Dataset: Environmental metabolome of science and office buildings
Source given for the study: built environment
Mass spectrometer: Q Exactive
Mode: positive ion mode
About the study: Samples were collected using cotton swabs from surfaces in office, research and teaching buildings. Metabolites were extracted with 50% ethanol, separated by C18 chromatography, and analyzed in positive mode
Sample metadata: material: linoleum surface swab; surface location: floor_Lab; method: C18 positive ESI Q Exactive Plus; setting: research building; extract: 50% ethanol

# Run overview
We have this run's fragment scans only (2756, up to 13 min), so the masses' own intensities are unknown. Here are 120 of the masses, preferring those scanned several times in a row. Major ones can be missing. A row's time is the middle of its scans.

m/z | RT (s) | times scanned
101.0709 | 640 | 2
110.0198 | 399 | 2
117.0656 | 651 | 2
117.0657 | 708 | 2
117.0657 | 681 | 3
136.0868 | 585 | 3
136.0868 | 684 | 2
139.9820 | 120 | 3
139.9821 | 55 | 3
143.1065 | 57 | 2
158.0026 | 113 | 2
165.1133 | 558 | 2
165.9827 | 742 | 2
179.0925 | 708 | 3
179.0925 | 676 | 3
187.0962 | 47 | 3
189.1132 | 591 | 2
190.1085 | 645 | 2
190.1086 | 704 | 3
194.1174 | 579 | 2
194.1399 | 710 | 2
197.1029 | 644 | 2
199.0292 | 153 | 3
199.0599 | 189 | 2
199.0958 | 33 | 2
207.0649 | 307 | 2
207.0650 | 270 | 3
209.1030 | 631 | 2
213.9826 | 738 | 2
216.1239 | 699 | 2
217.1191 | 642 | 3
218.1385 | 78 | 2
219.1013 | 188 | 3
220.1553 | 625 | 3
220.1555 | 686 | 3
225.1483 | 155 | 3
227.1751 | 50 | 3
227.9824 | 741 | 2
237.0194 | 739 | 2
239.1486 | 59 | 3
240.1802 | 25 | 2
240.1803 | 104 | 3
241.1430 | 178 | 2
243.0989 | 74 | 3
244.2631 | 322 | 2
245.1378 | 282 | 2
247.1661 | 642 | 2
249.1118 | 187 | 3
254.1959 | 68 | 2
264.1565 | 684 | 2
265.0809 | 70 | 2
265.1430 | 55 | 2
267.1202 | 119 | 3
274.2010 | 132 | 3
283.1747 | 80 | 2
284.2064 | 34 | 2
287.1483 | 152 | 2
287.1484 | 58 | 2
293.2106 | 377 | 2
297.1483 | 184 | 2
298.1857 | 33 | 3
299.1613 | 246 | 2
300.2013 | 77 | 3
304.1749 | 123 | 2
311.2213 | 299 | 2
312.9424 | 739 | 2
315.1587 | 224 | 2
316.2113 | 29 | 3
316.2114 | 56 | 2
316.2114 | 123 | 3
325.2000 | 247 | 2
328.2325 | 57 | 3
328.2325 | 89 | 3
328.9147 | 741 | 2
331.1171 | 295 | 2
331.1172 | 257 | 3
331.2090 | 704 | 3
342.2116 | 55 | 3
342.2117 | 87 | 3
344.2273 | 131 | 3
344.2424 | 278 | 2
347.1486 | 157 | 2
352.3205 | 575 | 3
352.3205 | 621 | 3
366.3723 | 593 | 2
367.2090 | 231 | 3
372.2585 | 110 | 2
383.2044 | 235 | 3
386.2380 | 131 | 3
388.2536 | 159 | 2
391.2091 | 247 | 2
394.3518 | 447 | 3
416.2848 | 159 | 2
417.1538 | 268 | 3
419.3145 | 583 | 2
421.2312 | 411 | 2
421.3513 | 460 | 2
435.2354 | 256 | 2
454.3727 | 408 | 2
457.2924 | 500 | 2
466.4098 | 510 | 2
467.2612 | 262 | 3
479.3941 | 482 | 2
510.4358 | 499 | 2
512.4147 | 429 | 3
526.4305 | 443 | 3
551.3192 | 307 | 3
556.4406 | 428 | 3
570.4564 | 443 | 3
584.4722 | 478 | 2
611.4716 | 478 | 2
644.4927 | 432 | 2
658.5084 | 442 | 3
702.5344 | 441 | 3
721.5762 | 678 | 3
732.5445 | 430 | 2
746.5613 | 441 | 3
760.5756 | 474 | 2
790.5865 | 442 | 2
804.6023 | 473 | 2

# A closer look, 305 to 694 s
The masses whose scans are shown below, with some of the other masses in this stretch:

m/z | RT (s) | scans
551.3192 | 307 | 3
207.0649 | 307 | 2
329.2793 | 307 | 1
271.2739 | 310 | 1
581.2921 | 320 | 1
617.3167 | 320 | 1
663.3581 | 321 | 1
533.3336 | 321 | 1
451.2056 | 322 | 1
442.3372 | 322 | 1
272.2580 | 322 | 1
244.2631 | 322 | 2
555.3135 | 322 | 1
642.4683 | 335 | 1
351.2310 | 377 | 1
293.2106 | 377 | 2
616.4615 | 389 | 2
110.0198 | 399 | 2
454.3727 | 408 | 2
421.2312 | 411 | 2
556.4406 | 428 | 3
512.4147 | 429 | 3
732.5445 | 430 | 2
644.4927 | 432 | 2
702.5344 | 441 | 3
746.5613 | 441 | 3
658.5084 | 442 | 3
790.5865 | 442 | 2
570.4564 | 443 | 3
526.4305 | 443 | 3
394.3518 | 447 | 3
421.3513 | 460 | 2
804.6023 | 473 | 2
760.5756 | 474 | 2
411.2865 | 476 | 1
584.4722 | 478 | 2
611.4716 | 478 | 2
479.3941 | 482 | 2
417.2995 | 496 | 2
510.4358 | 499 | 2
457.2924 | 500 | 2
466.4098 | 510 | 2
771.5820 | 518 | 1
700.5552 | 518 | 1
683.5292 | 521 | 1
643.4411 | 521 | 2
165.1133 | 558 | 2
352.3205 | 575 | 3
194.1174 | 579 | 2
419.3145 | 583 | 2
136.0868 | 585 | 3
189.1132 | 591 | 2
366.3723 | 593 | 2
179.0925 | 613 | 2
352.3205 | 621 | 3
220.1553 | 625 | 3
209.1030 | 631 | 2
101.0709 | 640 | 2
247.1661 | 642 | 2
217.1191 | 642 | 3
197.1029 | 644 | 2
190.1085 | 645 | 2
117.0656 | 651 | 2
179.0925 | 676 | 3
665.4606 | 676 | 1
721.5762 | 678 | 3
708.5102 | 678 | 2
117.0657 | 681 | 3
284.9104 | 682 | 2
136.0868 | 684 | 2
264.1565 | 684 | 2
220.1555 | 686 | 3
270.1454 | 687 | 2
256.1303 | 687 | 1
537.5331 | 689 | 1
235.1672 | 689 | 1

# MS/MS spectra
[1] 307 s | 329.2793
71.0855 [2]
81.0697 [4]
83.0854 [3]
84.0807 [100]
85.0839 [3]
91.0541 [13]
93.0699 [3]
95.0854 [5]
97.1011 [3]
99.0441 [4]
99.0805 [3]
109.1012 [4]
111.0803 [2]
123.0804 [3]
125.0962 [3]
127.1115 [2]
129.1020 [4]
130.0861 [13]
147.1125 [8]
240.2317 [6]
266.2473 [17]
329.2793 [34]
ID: Level 3: related to FA 18:4 amide of lysine, with -C6H4 (-76.0313 Da). 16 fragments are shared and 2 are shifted. So [M+H]+ of C18H36N2O3. The link is tentative.
Fragment ions:
- 329.2793: C18H37N2O3+ precursor
- 266.2473: C17H32NO+
- 147.1125: C6H15N2O2+
- 130.0861: C6H12NO2+
- 129.1020: C6H13N2O+
- 109.1012: C8H13+
- 95.0854: C7H11+
- 93.0699: C7H9+
- 91.0541: C7H7+
- 84.0807: C5H10N+
- 83.0854: C6H11+
- 81.0697: C6H9+
- 71.0855: C5H11+

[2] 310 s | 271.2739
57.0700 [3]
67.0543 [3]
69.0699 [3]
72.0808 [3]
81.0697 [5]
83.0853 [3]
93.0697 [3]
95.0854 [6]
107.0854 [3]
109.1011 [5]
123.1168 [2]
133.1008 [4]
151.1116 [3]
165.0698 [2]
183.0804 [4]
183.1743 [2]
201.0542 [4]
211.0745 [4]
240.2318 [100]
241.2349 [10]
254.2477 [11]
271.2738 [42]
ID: Ion C16H35N2O+, likely [M+H]+ of C16H34N2O; structure open.
Possible structures for C16H34N2O [M+H]+ (probability):
- N-[3-(methylamino)propyl]dodecanamide, CCCCCCCCCCCC(=O)NCCCNC (0.49)
- something else (0.51)
Fragment ions:
- 271.2738: C16H35N2O+ precursor
- 254.2477: C16H32NO+
- 240.2318: C15H30NO+
- 133.1008: C10H13+
- 109.1011: C8H13+
- 95.0854: C7H11+
- 81.0697: C6H9+

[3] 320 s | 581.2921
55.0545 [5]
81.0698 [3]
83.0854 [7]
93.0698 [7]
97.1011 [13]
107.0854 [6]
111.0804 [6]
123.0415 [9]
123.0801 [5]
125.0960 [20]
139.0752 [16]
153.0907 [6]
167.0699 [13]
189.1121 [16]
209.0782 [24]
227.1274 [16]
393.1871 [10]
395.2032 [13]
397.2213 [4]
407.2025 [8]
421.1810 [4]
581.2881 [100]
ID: Small ions: 139.0752 C8H11O2+, 125.0960 C8H13O+, 123.0801 C8H11O+, 111.0804 C7H11O+, 107.0854 C8H11+, 97.1011 C7H13+, 93.0698 C7H9+, 83.0854 C6H11+, 81.0698 C6H9+, 55.0545 C4H7+.

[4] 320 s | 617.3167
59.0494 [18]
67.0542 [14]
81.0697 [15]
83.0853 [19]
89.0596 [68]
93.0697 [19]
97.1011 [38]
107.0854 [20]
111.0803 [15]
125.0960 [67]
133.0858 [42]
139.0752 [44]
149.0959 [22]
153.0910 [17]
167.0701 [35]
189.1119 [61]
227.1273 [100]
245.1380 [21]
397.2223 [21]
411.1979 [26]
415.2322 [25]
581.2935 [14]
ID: Tentative composition C30H49O13+.
Fragment ions:
- 581.2935: C30H45O11+
- 415.2322: C21H35O8+
- 397.2223: C21H33O7+
- 245.1380: C12H21O5+
- 227.1273: C12H19O4+
- 189.1119: C9H17O4+
- 167.0701: C9H11O3+
- 153.0910: C9H13O2+
- 149.0959: C10H13O+
- 139.0752: C8H11O2+
- 133.0858: C6H13O3+
- 125.0960: C8H13O+
- 111.0803: C7H11O+
- 107.0854: C8H11+
- 97.1011: C7H13+
- 93.0697: C7H9+
- 89.0596: C4H9O2+
- 83.0853: C6H11+
- 81.0697: C6H9+
- 67.0542: C5H7+
- 59.0494: C3H7O+

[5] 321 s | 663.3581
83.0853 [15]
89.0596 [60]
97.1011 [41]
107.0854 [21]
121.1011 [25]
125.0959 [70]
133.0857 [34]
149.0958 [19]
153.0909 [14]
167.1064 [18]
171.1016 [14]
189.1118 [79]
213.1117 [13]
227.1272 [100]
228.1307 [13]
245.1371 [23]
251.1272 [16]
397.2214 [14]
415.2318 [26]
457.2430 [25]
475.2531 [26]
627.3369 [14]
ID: Tentative composition C32H55O14+. A better scan would help confirm this.
Fragment ions:
- 627.3369: C32H51O12+
- 475.2531: C23H39O10+
- 457.2430: C23H37O9+
- 415.2318: C21H35O8+
- 397.2214: C21H33O7+
- 251.1272: C14H19O4+
- 245.1371: C12H21O5+
- 227.1272: C12H19O4+
- 213.1117: C11H17O4+
- 189.1118: C9H17O4+
- 171.1016: C9H15O3+
- 167.1064: C10H15O2+
- 153.0909: C9H13O2+
- 149.0958: C10H13O+
- 133.0857: C6H13O3+
- 125.0959: C8H13O+
- 121.1011: C9H13+
- 107.0854: C8H11+
- 97.1011: C7H13+
- 89.0596: C4H9O2+
- 83.0853: C6H11+

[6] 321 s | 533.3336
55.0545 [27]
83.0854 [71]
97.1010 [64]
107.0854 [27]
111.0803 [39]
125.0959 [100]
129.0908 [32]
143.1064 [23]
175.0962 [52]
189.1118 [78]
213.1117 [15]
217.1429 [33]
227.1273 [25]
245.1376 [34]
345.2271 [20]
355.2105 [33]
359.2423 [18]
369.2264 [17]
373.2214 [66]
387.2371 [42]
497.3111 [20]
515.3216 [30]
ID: Tentative composition C27H49O10+.
Fragment ions:
- 515.3216: C27H47O9+
- 497.3111: C27H45O8+
- 387.2371: C20H35O7+
- 373.2214: C19H33O7+
- 369.2264: C20H33O6+
- 359.2423: C19H35O6+
- 355.2105: C19H31O6+
- 345.2271: C18H33O6+
- 245.1376: C12H21O5+
- 227.1273: C12H19O4+
- 217.1429: C11H21O4+
- 213.1117: C11H17O4+
- 189.1118: C9H17O4+
- 175.0962: C8H15O4+
- 143.1064: C8H15O2+
- 129.0908: C7H13O2+
- 125.0959: C8H13O+
- 111.0803: C7H11O+
- 107.0854: C8H11+
- 97.1010: C7H13+
- 83.0854: C6H11+
- 55.0545: C4H7+

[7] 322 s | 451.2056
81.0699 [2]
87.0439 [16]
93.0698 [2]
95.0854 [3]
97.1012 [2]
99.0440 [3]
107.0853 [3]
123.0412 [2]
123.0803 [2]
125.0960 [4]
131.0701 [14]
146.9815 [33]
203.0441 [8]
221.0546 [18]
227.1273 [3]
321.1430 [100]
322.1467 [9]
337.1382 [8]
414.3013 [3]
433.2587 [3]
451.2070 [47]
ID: Ion C18H37NaO9P+, likely [M+Na]+ of C18H37O9P; structure open. A better scan would help confirm this.
Possible structures for C18H37O9P [M+Na]+ (probability):
- 4-[2-[bis(2-butoxyethoxy)phosphoryloxy]ethoxy]butanoic acid, CCCCOCCOP(=O)(OCCOCCCC)OCCOCCCC(=O)O (0.12)
- something else (0.88)
Fragment ions:
- 451.2070: C18H37NaO9P+ precursor
- 337.1382: C12H27NaO7P+
- 321.1430: C12H27NaO6P+
- 221.0546: C6H15NaO5P+
- 203.0441: C6H13NaO4P+
- 146.9815: C2H5NaO4P+
- 131.0701: C6H11O3+
- 125.0960: C8H13O+
- 87.0439: C4H7O2+

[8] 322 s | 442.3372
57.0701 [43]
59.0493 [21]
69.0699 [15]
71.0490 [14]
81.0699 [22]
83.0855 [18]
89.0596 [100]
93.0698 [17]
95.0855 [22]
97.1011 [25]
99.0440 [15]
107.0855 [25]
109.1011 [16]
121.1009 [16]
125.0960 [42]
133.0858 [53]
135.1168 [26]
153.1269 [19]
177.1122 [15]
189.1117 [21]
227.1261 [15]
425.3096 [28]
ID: Tentative composition C21H48NO8+. Another ion of the same compound would help confirm this.
Fragment ions:
- 425.3096: C21H45O8+
- 189.1117: C9H17O4+
- 177.1122: C8H17O4+
- 153.1269: C10H17O+
- 135.1168: C10H15+
- 133.0858: C6H13O3+
- 125.0960: C8H13O+
- 121.1009: C9H13+
- 109.1011: C8H13+
- 107.0855: C8H11+
- 99.0440: C5H7O2+
- 97.1011: C7H13+
- 95.0855: C7H11+
- 93.0698: C7H9+
- 89.0596: C4H9O2+
- 83.0855: C6H11+
- 81.0699: C6H9+
- 71.0490: C4H7O+
- 69.0699: C5H9+
- 59.0493: C3H7O+
- 57.0701: C4H9+

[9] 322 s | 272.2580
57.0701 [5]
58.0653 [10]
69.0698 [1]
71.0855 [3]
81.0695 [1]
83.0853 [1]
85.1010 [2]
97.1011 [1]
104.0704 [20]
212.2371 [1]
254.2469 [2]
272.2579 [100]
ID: [M+H]+ of C16H33NO2; probably 2-(Dodecyldimethylammonio)acetate, CCCCCCCCCCCC[N+](C)(C)CC(=O)[O-] or a near isomer. Likely class: Carboxylic acids and derivatives.
Fragment ions:
- 272.2579: C16H34NO2+ precursor
- 254.2469: C16H32NO+
- 104.0704: C4H10NO2+
- 85.1010: C6H13+
- 71.0855: C5H11+
- 58.0653: C3H8N+
- 57.0701: C4H9+

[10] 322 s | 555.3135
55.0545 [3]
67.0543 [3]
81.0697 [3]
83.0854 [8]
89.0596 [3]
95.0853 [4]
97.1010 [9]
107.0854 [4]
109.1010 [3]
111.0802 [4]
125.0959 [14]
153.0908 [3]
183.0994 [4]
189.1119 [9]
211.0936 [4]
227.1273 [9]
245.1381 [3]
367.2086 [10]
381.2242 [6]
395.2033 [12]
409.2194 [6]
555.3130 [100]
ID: Tentative composition C27H48NaO10+.
Fragment ions:
- 555.3130: C27H48NaO10+ precursor
- 409.2194: C20H34NaO7+
- 395.2033: C19H32NaO7+
- 381.2242: C19H34NaO6+
- 367.2086: C18H32NaO6+
- 245.1381: C12H21O5+
- 227.1273: C12H19O4+
- 211.0936: C9H16NaO4+
- 189.1119: C9H17O4+
- 183.0994: C8H16NaO3+
- 153.0908: C9H13O2+
- 125.0959: C8H13O+
- 111.0802: C7H11O+
- 109.1010: C8H13+
- 107.0854: C8H11+
- 97.1010: C7H13+
- 95.0853: C7H11+
- 89.0596: C4H9O2+
- 83.0854: C6H11+
- 81.0697: C6H9+
- 67.0543: C5H7+
- 55.0545: C4H7+

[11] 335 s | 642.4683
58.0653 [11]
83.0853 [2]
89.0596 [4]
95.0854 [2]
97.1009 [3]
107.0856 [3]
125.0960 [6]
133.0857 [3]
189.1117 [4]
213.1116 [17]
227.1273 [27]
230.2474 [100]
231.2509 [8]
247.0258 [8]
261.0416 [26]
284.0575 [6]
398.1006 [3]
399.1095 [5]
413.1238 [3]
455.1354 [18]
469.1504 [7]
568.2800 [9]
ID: Small ions: 125.0960 C8H13O+, 58.0653 C3H8N+.

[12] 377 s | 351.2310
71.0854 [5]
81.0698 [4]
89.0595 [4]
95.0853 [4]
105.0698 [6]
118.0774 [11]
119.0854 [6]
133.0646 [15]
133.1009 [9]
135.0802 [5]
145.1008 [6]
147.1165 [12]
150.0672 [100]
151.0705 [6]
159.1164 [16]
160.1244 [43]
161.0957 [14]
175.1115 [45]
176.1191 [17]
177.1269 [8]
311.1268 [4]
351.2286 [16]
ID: Precursor ion composition C24H31O2+; no structure assigned.
Fragment ions:
- 351.2286: C24H31O2+ precursor
- 177.1269: C12H17O+
- 176.1191: C12H16O+•
- 175.1115: C12H15O+
- 161.0957: C11H13O+
- 160.1244: C12H16+•
- 159.1164: C12H15+
- 150.0672: C9H10O2+•
- 147.1165: C11H15+
- 145.1008: C11H13+
- 135.0802: C9H11O+
- 133.1009: C10H13+
- 133.0646: C9H9O+
- 119.0854: C9H11+
- 118.0774: C9H10+•
- 105.0698: C8H9+
- 95.0853: C7H11+
- 81.0698: C6H9+
- 71.0854: C5H11+

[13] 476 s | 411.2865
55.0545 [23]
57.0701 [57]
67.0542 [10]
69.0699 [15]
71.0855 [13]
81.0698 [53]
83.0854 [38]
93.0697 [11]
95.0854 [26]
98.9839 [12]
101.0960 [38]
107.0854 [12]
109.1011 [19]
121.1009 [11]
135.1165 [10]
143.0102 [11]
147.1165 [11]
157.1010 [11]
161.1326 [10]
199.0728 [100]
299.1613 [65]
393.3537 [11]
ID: Composition C25H40NaO3+; not identified further. Another ion of the same compound would help confirm this.
Fragment ions:
- 299.1613: C17H24NaO3+
- 199.0728: C11H12NaO2+
- 161.1326: C12H17+
- 157.1010: C12H13+
- 147.1165: C11H15+
- 143.0102: C7H4NaO2+
- 135.1165: C10H15+
- 121.1009: C9H13+
- 109.1011: C8H13+
- 107.0854: C8H11+
- 101.0960: C6H13O+
- 95.0854: C7H11+
- 93.0697: C7H9+
- 83.0854: C6H11+
- 81.0698: C6H9+
- 71.0855: C5H11+
- 69.0699: C5H9+
- 67.0542: C5H7+
- 57.0701: C4H9+
- 55.0545: C4H7+

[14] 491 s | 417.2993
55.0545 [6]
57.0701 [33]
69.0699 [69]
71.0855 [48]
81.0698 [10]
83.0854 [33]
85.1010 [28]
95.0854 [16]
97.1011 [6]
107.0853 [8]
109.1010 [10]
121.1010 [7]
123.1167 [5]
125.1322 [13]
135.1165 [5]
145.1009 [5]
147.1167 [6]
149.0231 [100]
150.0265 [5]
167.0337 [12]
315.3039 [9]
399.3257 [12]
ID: Tentative composition C26H41O4+.
Fragment ions:
- 315.3039: C23H39+
- 167.0337: C8H7O4+
- 149.0231: C8H5O3+
- 147.1167: C11H15+
- 145.1009: C11H13+
- 135.1165: C10H15+
- 125.1322: C9H17+
- 123.1167: C9H15+
- 121.1010: C9H13+
- 109.1010: C8H13+
- 107.0853: C8H11+
- 97.1011: C7H13+
- 95.0854: C7H11+
- 85.1010: C6H13+
- 83.0854: C6H11+
- 81.0698: C6H9+
- 71.0855: C5H11+
- 69.0699: C5H9+
- 57.0701: C4H9+
- 55.0545: C4H7+

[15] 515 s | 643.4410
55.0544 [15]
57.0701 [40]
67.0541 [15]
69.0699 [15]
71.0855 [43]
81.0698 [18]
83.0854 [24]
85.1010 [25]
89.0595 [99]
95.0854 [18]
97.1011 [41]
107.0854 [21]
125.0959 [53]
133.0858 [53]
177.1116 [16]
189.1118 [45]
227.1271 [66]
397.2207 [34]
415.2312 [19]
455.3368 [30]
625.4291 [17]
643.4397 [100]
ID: Tentative composition C35H63O10+.
Fragment ions:
- 643.4397: C35H63O10+ precursor
- 625.4291: C35H61O9+
- 455.3368: C26H47O6+
- 415.2312: C21H35O8+
- 397.2207: C21H33O7+
- 227.1271: C12H19O4+
- 189.1118: C9H17O4+
- 125.0959: C8H13O+
- 107.0854: C8H11+
- 97.1011: C7H13+
- 95.0854: C7H11+
- 85.1010: C6H13+
- 83.0854: C6H11+
- 81.0698: C6H9+
- 71.0855: C5H11+
- 69.0699: C5H9+
- 67.0541: C5H7+
- 57.0701: C4H9+
- 55.0544: C4H7+

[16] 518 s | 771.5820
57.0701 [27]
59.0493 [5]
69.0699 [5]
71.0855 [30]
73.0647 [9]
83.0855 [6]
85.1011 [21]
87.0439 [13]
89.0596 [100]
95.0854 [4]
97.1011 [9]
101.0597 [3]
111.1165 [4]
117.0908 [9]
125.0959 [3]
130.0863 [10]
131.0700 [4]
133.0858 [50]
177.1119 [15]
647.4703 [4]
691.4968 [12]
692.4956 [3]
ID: Ion C40H83O13+, likely [M+H]+ of C40H82O13; structure open.
Possible structures for C40H82O13 [M+H]+ (probability):
- CCCCCCCCCCCCCCCCOCCOCCOCCOCCOCCOCCOCCOCCOCCOCCOCCOCCO (0.44)
- something else (0.56)
Fragment ions:
- 691.4968: C37H71O11+
- 177.1119: C8H17O4+
- 133.0858: C6H13O3+
- 117.0908: C6H13O2+
- 111.1165: C8H15+
- 97.1011: C7H13+
- 89.0596: C4H9O2+
- 87.0439: C4H7O2+
- 85.1011: C6H13+
- 83.0855: C6H11+
- 73.0647: C4H9O+
- 71.0855: C5H11+
- 69.0699: C5H9+
- 59.0493: C3H7O+
- 57.0701: C4H9+

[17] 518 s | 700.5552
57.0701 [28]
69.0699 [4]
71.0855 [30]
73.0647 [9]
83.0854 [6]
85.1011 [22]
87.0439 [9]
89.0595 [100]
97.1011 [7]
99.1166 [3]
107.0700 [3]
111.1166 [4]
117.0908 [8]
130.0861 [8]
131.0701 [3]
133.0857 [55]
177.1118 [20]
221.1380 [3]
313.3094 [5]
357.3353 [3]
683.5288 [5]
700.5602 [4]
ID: [M+NH4]+ of C36H74O11; a weak lead is CCCCCCCCCCCCCCCCOCCOCCOCCOCCOCCOCCOCCOCCOCCOCCO or something close to it. Likely class: Organooxygen compounds.
Fragment ions:
- 700.5602: C36H78NO11+ precursor
- 683.5288: C36H75O11+
- 313.3094: C20H41O2+
- 177.1118: C8H17O4+
- 133.0857: C6H13O3+
- 117.0908: C6H13O2+
- 97.1011: C7H13+
- 89.0595: C4H9O2+
- 87.0439: C4H7O2+
- 85.1011: C6H13+
- 83.0854: C6H11+
- 73.0647: C4H9O+
- 71.0855: C5H11+
- 69.0699: C5H9+
- 57.0701: C4H9+

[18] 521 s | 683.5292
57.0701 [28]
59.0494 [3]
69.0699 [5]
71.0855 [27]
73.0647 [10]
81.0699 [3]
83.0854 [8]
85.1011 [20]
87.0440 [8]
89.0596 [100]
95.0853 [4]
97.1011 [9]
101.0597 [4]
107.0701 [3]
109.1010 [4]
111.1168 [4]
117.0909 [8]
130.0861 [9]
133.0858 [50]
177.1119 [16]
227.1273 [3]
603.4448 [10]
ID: Appears at about the same time as scan 17, and the two masses fit one molecule, C36H74O11, as [M+NH4]+ there and [M+H]+ here. So this ion is probably C36H75O11+.
Possible structures for C36H74O11 [M+H]+ (probability):
- CCCCCCCCCCCCCCCCOCCOCCOCCOCCOCCOCCOCCOCCOCCOCCO (0.49)
- CCCCCCCCCCCCCCOCC(C)OCC(C)OCCOCCOCCOCCOCCOCCOCCOCCO (in silico) (0.03)
- something else (0.48)
Fragment ions:
- 603.4448: C33H63O9+
- 177.1119: C8H17O4+
- 133.0858: C6H13O3+
- 117.0909: C6H13O2+
- 111.1168: C8H15+
- 97.1011: C7H13+
- 89.0596: C4H9O2+
- 87.0440: C4H7O2+
- 85.1011: C6H13+
- 83.0854: C6H11+
- 73.0647: C4H9O+
- 71.0855: C5H11+
- 69.0699: C5H9+
- 57.0701: C4H9+

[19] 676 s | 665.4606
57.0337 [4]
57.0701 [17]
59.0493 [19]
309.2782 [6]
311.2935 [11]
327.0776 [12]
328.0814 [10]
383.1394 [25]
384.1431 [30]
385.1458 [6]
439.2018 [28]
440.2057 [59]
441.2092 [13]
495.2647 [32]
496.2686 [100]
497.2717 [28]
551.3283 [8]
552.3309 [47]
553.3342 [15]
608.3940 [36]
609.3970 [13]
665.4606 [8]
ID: Tentative composition C42H64O4P+. The selected precursor is its M+2 isotope peak.

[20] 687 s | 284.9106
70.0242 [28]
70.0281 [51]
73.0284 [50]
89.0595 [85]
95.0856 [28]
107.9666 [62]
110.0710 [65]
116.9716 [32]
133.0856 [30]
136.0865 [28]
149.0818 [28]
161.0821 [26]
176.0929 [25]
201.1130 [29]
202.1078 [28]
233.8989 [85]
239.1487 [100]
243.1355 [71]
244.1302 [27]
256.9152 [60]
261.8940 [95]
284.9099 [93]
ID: Likely inorganic or metal-containing ion. A better scan would help confirm this.

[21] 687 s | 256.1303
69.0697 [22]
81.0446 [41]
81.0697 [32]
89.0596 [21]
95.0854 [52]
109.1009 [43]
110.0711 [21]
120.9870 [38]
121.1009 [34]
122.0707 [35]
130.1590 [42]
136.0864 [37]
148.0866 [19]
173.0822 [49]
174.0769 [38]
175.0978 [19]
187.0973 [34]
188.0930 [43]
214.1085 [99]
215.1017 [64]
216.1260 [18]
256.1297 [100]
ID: Small ions: 174.0769 C8H8N5+, 173.0822 C9H9N4+, 148.0866 C8H10N3+, 136.0864 C7H10N3+, 130.1590 C8H20N+, 122.0707 C6H8N3+, 121.1009 C9H13+, 110.0711 C5H8N3+, 109.1009 C8H13+, 95.0854 C7H11+, 89.0596 C4H9O2+, 81.0697 C6H9+, 81.0446 C4H5N2+, 69.0697 C5H9+. Often a marker: 110.0711 (histidine immonium), 89.0596 (polyethylene glycol unit); isomers are possible.

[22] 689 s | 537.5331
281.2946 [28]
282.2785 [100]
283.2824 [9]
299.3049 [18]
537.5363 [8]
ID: [M+H]+ of C34H68N2O2; a weak lead is N-[2-(hexadecanoylamino)ethyl]hexadecanamide, CCCCCCCCCCCCCCCC(=O)NCCNC(=O)CCCCCCCCCCCCCCC or something close to it.
Fragment ions:
- 537.5363: C34H69N2O2+ precursor
- 299.3049: C18H39N2O+
- 282.2785: C18H36NO+
- 281.2946: C18H37N2+

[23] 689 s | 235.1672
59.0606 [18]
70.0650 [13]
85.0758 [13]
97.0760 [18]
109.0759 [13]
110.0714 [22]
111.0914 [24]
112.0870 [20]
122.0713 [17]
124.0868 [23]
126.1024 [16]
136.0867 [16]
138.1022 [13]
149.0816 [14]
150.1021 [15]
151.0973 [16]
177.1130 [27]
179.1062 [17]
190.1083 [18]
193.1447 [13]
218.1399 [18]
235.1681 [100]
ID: Neutral losses: NH3 to 218.1399, C2H7N to 190.1083. Small ions: 151.0973 C7H11N4+, 150.1021 C8H12N3+, 149.0816 C7H9N4+, 138.1022 C7H12N3+, 136.0867 C7H10N3+, 126.1024 C6H12N3+, 124.0868 C6H10N3+, 122.0713 C6H8N3+, 112.0870 C5H10N3+, 110.0714 C5H8N3+, 85.0758 C4H9N2+, 70.0650 C4H8N+, 59.0606 C2H7N2+. Often a marker: 110.0714 (histidine immonium), 70.0650 (proline immonium); isomers are possible.

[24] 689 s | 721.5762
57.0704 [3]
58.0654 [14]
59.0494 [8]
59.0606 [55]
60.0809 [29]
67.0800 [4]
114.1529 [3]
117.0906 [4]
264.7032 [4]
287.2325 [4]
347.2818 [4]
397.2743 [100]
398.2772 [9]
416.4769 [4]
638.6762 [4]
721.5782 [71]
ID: Small ions: 60.0809 C3H10N+, 59.0606 C2H7N2+, 59.0494 C3H7O+, 58.0654 C3H8N+.

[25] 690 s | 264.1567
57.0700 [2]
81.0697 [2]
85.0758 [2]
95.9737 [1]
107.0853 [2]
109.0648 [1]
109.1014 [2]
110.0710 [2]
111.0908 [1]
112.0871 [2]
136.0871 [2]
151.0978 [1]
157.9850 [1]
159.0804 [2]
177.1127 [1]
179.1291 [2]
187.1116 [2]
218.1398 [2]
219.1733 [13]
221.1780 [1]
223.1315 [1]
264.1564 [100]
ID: Small ions: 151.0978 C7H11N4+, 112.0871 C5H10N3+, 109.1014 C8H13+, 109.0648 C7H9O+, 107.0853 C8H11+, 85.0758 C4H9N2+, 81.0697 C6H9+, 57.0700 C4H9+.

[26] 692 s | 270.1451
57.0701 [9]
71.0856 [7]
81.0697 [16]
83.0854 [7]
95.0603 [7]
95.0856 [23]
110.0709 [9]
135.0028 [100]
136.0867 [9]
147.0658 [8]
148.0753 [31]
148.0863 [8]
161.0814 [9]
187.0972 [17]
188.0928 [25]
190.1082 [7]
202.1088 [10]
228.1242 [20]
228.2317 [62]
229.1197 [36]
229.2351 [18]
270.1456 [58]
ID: Small ions: 148.0863 C8H10N3+, 147.0658 C7H7N4+, 136.0867 C7H10N3+, 110.0709 C5H8N3+, 95.0856 C7H11+, 95.0603 C5H7N2+, 83.0854 C6H11+, 81.0697 C6H9+, 71.0856 C5H11+, 57.0701 C4H9+.

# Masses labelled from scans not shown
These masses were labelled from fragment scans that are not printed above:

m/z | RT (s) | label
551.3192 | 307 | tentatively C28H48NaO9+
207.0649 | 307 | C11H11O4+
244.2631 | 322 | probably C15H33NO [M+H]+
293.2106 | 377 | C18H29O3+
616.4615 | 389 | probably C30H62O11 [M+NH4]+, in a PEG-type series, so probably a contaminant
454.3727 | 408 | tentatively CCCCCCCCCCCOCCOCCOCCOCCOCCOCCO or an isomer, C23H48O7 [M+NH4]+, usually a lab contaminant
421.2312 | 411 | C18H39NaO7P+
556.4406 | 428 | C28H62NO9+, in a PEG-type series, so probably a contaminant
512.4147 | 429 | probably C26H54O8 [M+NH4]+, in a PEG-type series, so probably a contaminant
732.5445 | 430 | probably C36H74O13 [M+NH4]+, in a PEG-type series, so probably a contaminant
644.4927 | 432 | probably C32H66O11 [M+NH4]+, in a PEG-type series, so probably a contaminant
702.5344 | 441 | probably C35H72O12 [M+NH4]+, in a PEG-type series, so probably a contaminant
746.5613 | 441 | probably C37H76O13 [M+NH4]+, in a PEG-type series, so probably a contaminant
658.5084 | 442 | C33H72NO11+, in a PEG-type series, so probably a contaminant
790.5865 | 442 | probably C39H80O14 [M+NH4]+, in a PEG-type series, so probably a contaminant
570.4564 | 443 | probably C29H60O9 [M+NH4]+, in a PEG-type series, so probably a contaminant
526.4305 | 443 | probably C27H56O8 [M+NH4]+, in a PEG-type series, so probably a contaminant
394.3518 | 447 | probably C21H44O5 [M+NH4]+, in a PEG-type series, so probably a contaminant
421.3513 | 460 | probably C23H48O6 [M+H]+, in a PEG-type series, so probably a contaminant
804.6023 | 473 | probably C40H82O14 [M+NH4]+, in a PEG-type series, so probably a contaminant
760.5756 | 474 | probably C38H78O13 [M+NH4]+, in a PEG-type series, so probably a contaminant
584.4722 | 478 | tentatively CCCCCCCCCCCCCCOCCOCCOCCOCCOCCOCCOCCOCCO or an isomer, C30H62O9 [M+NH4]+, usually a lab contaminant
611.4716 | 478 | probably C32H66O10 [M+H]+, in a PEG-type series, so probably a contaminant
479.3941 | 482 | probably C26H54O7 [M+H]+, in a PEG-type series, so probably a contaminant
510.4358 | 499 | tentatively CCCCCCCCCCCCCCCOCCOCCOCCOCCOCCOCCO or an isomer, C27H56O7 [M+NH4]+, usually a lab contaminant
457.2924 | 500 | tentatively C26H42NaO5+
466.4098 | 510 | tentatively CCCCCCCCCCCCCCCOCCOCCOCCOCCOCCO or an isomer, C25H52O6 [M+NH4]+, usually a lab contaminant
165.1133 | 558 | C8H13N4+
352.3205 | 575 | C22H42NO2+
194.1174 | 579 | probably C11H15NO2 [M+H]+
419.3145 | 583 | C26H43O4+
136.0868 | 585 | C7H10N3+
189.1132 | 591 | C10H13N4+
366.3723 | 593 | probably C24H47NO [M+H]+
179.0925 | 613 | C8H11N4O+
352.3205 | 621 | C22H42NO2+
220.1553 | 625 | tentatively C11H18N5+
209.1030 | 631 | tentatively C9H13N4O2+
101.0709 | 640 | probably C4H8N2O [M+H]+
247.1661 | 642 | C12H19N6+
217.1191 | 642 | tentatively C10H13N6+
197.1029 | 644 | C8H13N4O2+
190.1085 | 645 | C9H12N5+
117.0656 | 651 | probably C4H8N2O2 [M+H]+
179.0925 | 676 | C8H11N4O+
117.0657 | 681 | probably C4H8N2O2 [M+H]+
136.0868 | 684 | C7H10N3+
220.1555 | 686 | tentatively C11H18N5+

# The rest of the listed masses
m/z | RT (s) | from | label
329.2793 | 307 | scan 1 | probably C18H36N2O3 [M+H]+
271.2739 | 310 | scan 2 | probably C16H34N2O [M+H]+
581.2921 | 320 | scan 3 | unknown
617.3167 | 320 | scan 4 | tentatively C30H49O13+
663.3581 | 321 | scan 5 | tentatively C32H55O14+
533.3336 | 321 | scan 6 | tentatively C27H49O10+
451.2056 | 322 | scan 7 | probably C18H37O9P [M+Na]+
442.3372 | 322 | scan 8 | tentatively C21H48NO8+
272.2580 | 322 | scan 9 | likely 2-(Dodecyldimethylammonio)acetate or an isomer, C16H33NO2 [M+H]+, usually a lab contaminant
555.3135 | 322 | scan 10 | tentatively C27H48NaO10+
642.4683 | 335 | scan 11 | unknown
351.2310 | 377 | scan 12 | C24H31O2+
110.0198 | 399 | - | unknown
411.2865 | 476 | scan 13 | probably C25H40NaO3+
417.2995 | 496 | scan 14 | tentatively C26H41O4+
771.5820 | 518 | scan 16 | probably C40H82O13 [M+H]+
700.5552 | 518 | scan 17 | tentatively CCCCCCCCCCCCCCCCOCCOCCOCCOCCOCCOCCOCCOCCOCCOCCO or an isomer, C36H74O11 [M+NH4]+, usually a lab contaminant
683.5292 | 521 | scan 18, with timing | probably [M+H]+ of the molecule that gives 700.5552 (C36H74O11), usually a lab contaminant
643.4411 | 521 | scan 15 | tentatively C35H63O10+
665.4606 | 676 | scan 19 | perhaps an isotope peak of C42H64O4P+
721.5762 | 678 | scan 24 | unknown
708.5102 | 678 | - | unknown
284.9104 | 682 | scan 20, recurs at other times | probably an inorganic or metal-containing ion (perhaps background, or a peak's tail)
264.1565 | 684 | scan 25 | unknown
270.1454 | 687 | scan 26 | unknown
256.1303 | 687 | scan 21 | unknown
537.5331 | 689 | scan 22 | tentatively N-[2-(hexadecanoylamino)ethyl]hexadecanamide or an isomer, C34H68N2O2 [M+H]+, usually a lab contaminant
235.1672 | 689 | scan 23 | unknown

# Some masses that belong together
- At 518 s, 2 masses probably come from one molecule, tentatively CCCCCCCCCCCCCCCCOCCOCCOCCOCCOCCOCCOCCOCCOCCOCCO or an isomer (C36H74O11), usually a lab contaminant: 700.5552 [M+NH4]+ and 683.5292 [M+H]+.